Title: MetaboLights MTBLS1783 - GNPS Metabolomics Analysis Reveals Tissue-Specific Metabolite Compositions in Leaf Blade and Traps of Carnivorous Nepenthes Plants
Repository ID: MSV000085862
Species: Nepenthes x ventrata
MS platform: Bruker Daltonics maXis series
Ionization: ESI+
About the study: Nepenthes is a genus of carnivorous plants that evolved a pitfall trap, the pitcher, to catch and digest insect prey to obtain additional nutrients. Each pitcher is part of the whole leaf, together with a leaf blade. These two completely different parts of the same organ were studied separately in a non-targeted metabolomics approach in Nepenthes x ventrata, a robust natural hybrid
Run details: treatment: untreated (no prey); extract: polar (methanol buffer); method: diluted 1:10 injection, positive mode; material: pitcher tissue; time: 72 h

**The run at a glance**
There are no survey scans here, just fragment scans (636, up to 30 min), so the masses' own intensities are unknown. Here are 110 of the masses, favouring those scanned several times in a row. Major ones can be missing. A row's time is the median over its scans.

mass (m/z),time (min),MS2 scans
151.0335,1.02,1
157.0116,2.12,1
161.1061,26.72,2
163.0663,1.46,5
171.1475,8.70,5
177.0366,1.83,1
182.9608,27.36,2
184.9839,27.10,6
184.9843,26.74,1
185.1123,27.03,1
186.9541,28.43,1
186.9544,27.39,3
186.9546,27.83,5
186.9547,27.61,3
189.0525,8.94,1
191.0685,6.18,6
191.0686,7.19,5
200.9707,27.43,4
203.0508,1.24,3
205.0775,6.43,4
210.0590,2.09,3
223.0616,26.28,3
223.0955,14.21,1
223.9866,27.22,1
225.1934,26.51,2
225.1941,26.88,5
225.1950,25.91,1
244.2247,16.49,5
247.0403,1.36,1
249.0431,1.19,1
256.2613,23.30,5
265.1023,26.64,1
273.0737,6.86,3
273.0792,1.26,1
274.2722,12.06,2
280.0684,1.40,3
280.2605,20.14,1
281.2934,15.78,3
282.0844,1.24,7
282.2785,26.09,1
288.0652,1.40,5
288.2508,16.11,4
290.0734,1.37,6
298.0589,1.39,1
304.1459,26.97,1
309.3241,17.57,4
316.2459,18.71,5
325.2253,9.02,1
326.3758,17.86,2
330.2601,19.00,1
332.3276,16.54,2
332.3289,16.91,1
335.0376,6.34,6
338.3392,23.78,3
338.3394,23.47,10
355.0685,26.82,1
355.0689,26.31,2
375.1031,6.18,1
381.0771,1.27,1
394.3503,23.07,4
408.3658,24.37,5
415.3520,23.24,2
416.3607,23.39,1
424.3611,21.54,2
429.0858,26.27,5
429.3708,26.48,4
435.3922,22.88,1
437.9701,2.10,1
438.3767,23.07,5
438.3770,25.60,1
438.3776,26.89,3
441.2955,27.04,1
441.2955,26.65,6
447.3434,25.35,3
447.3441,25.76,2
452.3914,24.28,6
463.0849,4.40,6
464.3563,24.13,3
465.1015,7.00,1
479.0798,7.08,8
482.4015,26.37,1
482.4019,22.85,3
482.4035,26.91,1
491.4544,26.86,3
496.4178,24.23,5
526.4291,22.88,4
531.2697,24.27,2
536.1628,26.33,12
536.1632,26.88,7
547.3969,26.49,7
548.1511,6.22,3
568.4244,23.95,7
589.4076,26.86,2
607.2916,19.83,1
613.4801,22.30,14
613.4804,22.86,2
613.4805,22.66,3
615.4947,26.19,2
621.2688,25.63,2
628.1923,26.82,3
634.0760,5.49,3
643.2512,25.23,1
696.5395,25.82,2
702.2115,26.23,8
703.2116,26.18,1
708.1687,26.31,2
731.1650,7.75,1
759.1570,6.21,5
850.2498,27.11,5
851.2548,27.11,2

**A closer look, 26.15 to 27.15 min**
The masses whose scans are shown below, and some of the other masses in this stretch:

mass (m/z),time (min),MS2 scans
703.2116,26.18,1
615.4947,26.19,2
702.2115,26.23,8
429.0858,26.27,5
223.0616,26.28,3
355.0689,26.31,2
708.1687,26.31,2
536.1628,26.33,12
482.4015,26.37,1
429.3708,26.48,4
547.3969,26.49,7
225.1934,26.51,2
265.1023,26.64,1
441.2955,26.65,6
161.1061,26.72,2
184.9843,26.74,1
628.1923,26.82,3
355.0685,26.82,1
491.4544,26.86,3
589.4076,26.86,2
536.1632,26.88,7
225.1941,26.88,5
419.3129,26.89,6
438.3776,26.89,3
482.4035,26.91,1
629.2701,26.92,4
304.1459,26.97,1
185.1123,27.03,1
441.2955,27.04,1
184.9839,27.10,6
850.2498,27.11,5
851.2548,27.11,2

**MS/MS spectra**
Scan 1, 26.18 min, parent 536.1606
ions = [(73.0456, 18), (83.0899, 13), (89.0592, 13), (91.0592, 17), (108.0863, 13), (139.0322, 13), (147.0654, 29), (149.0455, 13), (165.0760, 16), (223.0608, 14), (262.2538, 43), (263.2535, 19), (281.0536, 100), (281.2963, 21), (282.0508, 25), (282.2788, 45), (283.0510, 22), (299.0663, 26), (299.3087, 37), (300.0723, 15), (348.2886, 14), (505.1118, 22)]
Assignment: Likely siloxane background ion. A better scan would help confirm this. (p = 0.80)

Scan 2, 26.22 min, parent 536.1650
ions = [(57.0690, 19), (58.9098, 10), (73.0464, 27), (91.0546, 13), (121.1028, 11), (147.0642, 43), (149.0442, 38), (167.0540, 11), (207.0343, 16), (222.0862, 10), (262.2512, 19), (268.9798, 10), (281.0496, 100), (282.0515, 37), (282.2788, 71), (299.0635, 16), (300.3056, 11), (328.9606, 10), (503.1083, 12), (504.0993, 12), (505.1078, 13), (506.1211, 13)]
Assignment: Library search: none. No formula scored well. Small ions: 91.0546 C7H7+, 57.0690 C4H9+.

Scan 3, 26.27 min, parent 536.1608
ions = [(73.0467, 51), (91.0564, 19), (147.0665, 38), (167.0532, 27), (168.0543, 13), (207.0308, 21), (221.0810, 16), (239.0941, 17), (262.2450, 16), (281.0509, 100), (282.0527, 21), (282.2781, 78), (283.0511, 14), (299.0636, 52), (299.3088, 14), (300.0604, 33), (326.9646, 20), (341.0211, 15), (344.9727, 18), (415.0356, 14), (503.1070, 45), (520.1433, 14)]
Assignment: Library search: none. No formula scored well.

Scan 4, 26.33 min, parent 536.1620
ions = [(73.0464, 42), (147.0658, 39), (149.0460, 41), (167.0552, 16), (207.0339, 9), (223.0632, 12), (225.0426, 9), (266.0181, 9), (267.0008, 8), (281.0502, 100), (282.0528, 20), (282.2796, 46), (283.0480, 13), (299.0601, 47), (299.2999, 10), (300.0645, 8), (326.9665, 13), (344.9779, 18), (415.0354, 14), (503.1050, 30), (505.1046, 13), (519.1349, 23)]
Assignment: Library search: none. No formula scored well. Precursor loses NH3 to 519.1349.

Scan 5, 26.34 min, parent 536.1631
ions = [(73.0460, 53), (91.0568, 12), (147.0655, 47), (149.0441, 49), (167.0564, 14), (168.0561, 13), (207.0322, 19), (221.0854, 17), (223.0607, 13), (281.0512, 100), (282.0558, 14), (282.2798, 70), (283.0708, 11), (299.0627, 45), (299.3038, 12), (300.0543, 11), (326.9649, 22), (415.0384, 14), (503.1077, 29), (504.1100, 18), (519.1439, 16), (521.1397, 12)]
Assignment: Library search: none. No formula scored well.

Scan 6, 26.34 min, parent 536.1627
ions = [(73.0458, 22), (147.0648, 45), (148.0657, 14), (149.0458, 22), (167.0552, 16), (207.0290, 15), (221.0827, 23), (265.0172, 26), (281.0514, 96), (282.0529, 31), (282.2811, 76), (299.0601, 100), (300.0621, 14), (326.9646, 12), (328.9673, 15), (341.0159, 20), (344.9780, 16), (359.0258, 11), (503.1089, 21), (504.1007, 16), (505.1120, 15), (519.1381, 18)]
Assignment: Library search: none. No formula scored well. Precursor loses NH3 to 519.1381.

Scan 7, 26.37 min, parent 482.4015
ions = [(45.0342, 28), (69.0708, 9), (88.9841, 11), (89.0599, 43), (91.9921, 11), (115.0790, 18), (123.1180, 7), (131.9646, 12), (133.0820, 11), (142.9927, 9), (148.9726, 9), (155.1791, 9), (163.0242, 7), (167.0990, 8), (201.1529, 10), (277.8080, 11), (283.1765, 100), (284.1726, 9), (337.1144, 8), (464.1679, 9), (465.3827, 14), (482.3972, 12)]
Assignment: Tentative composition C25H56NO7+. The call may need more than this one scan. (p = 0.65).
Peak formulas, by exact mass:
- 45.0342 = C2H5O+
- 69.0708 = C5H9+
- 155.1791 = C11H23+
- 283.1765 = C12H27O7+
Possible structures for C25H52O7 [M+NH4]+ (probability):
- CCCCCCCCCCCCCOCCOCCOCCOCCOCCOCCO: 0.16
- CCCCCCCCCCCC(C)OCCOCCOCCOCCOCCOCCO (in silico): 0.06
- other: 0.78

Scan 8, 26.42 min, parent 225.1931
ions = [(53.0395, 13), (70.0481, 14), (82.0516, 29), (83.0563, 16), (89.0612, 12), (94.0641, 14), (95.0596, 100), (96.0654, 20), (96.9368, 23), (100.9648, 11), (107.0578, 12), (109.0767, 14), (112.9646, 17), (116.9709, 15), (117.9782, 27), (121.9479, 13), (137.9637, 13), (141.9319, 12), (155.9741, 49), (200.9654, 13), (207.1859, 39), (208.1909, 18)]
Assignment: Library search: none. No formula scored well.

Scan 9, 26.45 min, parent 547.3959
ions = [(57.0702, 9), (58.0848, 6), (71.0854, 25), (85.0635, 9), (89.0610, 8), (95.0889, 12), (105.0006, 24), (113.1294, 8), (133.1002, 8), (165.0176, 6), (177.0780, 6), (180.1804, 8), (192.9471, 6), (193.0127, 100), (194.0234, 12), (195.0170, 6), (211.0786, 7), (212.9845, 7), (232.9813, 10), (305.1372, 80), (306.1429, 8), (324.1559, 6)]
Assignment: Ion C33H55O6+, likely [M+H]+ of C33H54O6; structure open. (p = 0.80). Class: Benzene and substituted derivatives.
Peak formulas, by exact mass:
- 57.0702 = C4H9+
- 71.0854 = C5H11+
- 85.0635 = C5H9O+
- 133.1002 = C10H13+
- 165.0176 = C8H5O4+
- 193.0127 = C9H5O5+
- 305.1372 = C17H21O5+
Possible structures for C33H54O6 [M+H]+ (probability):
- Tris(2-ethylhexyl)trimellitate, CCCCC(CC)COC(=O)c1ccc(C(=O)OCC(CC)CCCC)c(C(=O)OCC(CC)CCCC)c1: 0.44
- trioctyl benzene-1,2,4-tricarboxylate, CCCCCCCCOC(=O)c1ccc(C(=O)OCCCCCCCC)c(C(=O)OCCCCCCCC)c1: 0.23
- tris(6-methylheptyl) benzene-1,2,4-tricarboxylate, CC(C)CCCCCOC(=O)c1ccc(C(=O)OCCCCCC(C)C)c(C(=O)OCCCCCC(C)C)c1: 0.03
- other: 0.30

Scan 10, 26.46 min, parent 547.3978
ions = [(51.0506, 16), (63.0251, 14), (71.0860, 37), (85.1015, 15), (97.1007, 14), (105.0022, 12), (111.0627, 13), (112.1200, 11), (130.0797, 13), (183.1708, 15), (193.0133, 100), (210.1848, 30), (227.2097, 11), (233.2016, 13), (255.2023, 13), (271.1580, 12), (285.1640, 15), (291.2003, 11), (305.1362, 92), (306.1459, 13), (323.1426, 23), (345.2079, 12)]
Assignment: [M+H]+ of C33H54O6; a weak lead is Tris(2-ethylhexyl)trimellitate, CCCCC(CC)COC(=O)c1ccc(C(=O)OCC(CC)CCCC)c(C(=O)OCC(CC)CCCC)c1 or something close to it. (p = 0.58). Class: Benzene and substituted derivatives.
Peak formulas, by exact mass:
- 71.0860 = C5H11+
- 85.1015 = C6H13+
- 97.1007 = C7H13+
- 193.0133 = C9H5O5+
- 285.1640 = C22H21+
- 305.1362 = C17H21O5+
- 306.1459 = C17H22O5+•
- 345.2079 = C21H29O4+
Possible structures for C33H54O6 [M+H]+ (probability):
- Tris(2-ethylhexyl)trimellitate, CCCCC(CC)COC(=O)c1ccc(C(=O)OCC(CC)CCCC)c(C(=O)OCC(CC)CCCC)c1: 0.45
- trioctyl benzene-1,2,4-tricarboxylate, CCCCCCCCOC(=O)c1ccc(C(=O)OCCCCCCCC)c(C(=O)OCCCCCCCC)c1: 0.20
- tris(2-methylheptyl) benzene-1,2,4-tricarboxylate, CCCCCC(C)COC(=O)c1ccc(C(=O)OCC(C)CCCCC)c(C(=O)OCC(C)CCCCC)c1: 0.04
- other: 0.31

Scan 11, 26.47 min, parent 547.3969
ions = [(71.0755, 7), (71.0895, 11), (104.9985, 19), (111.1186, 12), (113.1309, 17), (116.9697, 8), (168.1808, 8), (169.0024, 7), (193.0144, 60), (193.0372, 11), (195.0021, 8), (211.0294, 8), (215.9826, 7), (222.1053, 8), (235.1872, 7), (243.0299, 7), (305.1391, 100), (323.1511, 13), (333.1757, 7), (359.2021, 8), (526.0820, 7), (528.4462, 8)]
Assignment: Ion formula C33H55O6+; adduct and structure open. A better scan would help confirm this.

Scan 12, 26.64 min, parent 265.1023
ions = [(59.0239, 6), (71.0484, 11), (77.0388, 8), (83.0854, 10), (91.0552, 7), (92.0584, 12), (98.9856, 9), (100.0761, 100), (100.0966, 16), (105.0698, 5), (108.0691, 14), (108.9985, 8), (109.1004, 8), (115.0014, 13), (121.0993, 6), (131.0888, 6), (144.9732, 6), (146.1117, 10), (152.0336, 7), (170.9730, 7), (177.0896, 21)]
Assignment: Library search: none. Tentative formulas, best first: C9H17N2O7+ 0.23. Small ions: 115.0014 C4H3O4+, 105.0698 C8H9+, 100.0761 C5H10NO+, 91.0552 C7H7+, 83.0854 C6H11+, 77.0388 C6H5+.

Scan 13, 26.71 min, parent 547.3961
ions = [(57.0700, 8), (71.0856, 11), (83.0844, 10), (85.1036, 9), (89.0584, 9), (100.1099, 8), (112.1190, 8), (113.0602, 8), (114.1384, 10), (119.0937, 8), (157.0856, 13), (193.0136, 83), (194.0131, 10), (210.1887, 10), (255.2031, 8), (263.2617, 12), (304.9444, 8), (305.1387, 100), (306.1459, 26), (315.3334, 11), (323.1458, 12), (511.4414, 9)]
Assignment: Ion C33H55O6+, likely [M+H]+ of C33H54O6; structure open. (p = 0.81).
Peak formulas, by exact mass:
- 57.0700 = C4H9+
- 71.0856 = C5H11+
- 83.0844 = C6H11+
- 113.0602 = C6H9O2+
- 157.0856 = C8H13O3+
- 193.0136 = C9H5O5+
- 305.1387 = C17H21O5+
- 306.1459 = C17H22O5+•
- 323.1458 = C17H23O6+
Possible structures for C33H54O6 [M+H]+ (probability):
- Tris(2-ethylhexyl)trimellitate, CCCCC(CC)COC(=O)c1ccc(C(=O)OCC(CC)CCCC)c(C(=O)OCC(CC)CCCC)c1: 0.23
- trioctyl benzene-1,2,4-tricarboxylate, CCCCCCCCOC(=O)c1ccc(C(=O)OCCCCCCCC)c(C(=O)OCCCCCCCC)c1: 0.19
- other: 0.58

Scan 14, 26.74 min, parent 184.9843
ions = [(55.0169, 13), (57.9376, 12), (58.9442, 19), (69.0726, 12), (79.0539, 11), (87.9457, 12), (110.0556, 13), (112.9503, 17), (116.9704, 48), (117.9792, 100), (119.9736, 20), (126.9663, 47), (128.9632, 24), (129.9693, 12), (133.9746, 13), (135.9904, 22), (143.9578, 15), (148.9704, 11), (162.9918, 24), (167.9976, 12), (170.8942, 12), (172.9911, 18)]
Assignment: Likely inorganic or metal-containing ion. A better scan would help confirm this. (p = 0.77)

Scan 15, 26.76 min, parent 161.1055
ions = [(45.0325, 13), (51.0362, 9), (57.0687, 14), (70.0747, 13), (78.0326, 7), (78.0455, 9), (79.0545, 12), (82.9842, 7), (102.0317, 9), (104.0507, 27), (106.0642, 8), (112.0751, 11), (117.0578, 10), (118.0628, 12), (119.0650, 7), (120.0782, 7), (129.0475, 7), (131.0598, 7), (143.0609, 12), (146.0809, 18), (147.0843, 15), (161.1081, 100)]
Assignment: Tentative composition C10H13N2+. A better scan would help confirm this.

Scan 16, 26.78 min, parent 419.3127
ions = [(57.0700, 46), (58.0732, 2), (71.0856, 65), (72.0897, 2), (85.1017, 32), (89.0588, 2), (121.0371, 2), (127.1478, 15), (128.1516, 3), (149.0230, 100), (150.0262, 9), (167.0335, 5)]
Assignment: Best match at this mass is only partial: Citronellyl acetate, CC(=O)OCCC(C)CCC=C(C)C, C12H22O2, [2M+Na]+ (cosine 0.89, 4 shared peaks). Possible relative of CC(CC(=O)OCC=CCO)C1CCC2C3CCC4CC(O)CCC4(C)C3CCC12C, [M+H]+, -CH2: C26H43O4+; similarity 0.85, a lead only. Tentative formulas, best first: C26H43O4+ 0.67. The first would be C26H42O4 as [M+H]+. Under C26H43O4+: assigned product ions: 167.0335 C8H7O4+, 149.0230 C8H5O3+, 127.1478 C9H19+, 85.1017 C6H13+, 71.0856 C5H11+, 57.0700 C4H9+.

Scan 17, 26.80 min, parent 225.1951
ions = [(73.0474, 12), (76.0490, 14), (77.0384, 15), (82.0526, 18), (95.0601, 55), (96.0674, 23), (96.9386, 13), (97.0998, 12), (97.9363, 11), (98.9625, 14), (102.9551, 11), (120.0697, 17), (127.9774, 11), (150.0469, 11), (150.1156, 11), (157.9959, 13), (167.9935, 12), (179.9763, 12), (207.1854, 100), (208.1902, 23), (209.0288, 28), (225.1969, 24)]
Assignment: Ion C13H25N2O+, likely [M+H]+ of C13H24N2O; structure open.

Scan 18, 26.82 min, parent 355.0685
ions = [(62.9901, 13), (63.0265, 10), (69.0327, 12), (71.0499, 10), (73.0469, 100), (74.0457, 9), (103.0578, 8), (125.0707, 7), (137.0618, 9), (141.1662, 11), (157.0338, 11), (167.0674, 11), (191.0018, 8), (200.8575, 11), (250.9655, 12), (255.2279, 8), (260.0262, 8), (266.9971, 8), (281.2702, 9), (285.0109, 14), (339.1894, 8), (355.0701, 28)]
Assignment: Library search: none. No formula scored well. Small ions: 71.0499 C4H7O+.

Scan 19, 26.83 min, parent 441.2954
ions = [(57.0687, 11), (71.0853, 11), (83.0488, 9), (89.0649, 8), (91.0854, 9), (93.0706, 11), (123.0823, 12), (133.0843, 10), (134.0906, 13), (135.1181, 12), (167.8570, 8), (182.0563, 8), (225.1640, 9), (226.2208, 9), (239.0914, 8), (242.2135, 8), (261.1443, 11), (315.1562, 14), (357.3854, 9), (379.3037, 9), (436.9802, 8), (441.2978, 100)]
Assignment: Tentative composition C26H42NaO4+. A better scan would help confirm this.

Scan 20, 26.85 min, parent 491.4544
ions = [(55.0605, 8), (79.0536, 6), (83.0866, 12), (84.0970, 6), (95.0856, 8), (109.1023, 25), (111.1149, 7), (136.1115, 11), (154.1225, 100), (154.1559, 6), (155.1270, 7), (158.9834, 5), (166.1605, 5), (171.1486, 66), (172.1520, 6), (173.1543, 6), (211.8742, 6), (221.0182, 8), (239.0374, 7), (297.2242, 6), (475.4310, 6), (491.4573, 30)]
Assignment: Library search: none. Tentative formulas, best first: C31H59N2O2+ 0.41. Small ions: 173.1543 C10H21O2+, 136.1115 C9H14N+, 95.0856 C7H11+, 83.0866 C6H11+.

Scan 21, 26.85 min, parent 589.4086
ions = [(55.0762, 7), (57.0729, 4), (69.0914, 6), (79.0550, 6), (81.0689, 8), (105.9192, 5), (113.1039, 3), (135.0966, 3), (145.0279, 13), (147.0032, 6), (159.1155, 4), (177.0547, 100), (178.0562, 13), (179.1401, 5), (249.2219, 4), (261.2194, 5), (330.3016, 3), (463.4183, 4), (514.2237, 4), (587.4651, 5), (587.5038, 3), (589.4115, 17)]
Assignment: Tentative composition C35H57O7+. (p = 0.55).
Peak formulas, by exact mass:
- 79.0550 = C6H7+
- 81.0689 = C6H9+
- 145.0279 = C9H5O2+
- 159.1155 = C12H15+
- 177.0547 = C10H9O3+
- 261.2194 = C18H29O+
- 589.4115 = C35H57O7+ (precursor)

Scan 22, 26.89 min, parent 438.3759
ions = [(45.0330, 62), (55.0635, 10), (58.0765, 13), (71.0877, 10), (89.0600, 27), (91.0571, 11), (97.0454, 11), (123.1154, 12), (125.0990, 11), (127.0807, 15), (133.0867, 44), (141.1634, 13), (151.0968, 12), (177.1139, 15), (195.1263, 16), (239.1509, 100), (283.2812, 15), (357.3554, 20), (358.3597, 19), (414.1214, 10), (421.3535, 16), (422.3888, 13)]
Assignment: Tentative composition C23H52NO6+. A better scan would help confirm this.

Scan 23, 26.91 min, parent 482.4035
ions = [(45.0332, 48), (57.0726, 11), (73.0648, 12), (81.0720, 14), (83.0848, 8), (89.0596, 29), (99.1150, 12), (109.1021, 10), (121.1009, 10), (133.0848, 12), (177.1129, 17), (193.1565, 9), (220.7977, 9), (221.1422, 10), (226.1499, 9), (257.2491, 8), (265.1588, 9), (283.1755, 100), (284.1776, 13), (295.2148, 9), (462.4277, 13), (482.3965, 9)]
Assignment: Ion C25H56NO7+, likely [M+NH4]+ of C25H52O7; structure open. A better scan would help confirm this. (p = 0.77).
Peak formulas, by exact mass:
- 45.0332 = C2H5O+
- 73.0648 = C4H9O+
- 83.0848 = C6H11+
- 109.1021 = C8H13+
- 121.1009 = C9H13+
- 283.1755 = C12H27O7+
Possible structures for C25H52O7 [M+NH4]+ (probability):
- CCCCCCCCCCCCCOCCOCCOCCOCCOCCOCCO: 0.09
- CCCCCCCCCCCC(C)OCCOCCOCCOCCOCCOCCO (in silico): 0.05
- other: 0.86

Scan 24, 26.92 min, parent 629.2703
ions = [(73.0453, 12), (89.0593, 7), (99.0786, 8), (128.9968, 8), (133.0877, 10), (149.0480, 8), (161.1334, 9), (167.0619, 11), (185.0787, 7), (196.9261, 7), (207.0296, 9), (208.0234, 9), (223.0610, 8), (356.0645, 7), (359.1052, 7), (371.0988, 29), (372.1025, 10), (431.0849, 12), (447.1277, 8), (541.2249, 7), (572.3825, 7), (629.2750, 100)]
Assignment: Tentative composition C36H38N4NaO5+. This ion alone may not settle the call. (p = 0.68).
Peak formulas, by exact mass:
- 149.0480 = C8H7NO2+•
- 161.1334 = C12H17+
- 208.0234 = C9H6NO5+
- 371.0988 = C20H16N2NaO4+
- 431.0849 = C26H16NaO5+
- 447.1277 = C26H20N2NaO4+
- 541.2249 = C34H29N4O3+
- 629.2750 = C36H38N4NaO5+ (precursor)

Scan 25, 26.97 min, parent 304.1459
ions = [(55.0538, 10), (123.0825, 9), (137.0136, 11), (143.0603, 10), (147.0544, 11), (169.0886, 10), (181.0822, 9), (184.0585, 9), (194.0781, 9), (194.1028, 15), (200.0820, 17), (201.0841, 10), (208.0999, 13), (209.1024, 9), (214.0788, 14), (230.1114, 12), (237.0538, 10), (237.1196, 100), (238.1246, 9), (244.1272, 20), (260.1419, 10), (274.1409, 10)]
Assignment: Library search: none. No formula scored well. Precursor loses C2H4O2 to 244.1272. Small ions: 55.0538 C4H7+.

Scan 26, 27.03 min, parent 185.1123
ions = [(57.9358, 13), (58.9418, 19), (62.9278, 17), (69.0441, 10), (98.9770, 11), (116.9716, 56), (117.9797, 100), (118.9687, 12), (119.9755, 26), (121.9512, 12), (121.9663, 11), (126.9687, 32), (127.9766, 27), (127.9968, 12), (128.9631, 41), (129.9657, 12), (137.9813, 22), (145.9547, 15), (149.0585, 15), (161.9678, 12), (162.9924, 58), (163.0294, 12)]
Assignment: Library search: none. No formula scored well.

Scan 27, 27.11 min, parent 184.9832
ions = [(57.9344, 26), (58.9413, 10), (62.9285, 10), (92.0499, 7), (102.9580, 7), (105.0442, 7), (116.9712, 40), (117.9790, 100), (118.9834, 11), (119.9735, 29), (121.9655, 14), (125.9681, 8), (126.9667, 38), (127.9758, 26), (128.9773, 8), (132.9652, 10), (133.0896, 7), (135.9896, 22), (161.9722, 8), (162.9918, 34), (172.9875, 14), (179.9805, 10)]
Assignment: Likely inorganic or metal-containing ion. (p = 0.80)

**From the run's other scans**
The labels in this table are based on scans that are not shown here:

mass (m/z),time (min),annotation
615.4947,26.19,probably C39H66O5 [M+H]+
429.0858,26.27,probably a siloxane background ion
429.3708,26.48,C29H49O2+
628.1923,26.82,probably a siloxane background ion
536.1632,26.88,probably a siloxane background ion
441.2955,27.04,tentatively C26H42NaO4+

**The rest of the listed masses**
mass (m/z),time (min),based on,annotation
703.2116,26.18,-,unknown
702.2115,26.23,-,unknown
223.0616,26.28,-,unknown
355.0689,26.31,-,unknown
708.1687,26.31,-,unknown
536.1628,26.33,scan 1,probably a siloxane background ion
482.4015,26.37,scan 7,tentatively C25H56NO7+
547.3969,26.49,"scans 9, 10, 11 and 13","tentatively Tris(2-ethylhexyl)trimellitate or an isomer, C33H54O6 [M+H]+, usually a lab contaminant"
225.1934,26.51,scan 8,unknown
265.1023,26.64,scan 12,unknown
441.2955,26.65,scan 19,tentatively C26H42NaO4+
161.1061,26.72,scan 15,tentatively C10H13N2+
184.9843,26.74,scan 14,probably an inorganic or metal-containing ion
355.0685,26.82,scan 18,unknown
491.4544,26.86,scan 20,unknown
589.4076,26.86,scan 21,tentatively C35H57O7+
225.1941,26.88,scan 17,probably C13H24N2O [M+H]+
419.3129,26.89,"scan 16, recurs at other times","unknown (perhaps background, or a peak's tail)"
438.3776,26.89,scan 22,tentatively C23H52NO6+
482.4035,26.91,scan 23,probably C25H52O7 [M+NH4]+
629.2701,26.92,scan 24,tentatively C36H38N4NaO5+
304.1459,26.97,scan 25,unknown
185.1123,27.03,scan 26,unknown
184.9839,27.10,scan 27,probably an inorganic or metal-containing ion
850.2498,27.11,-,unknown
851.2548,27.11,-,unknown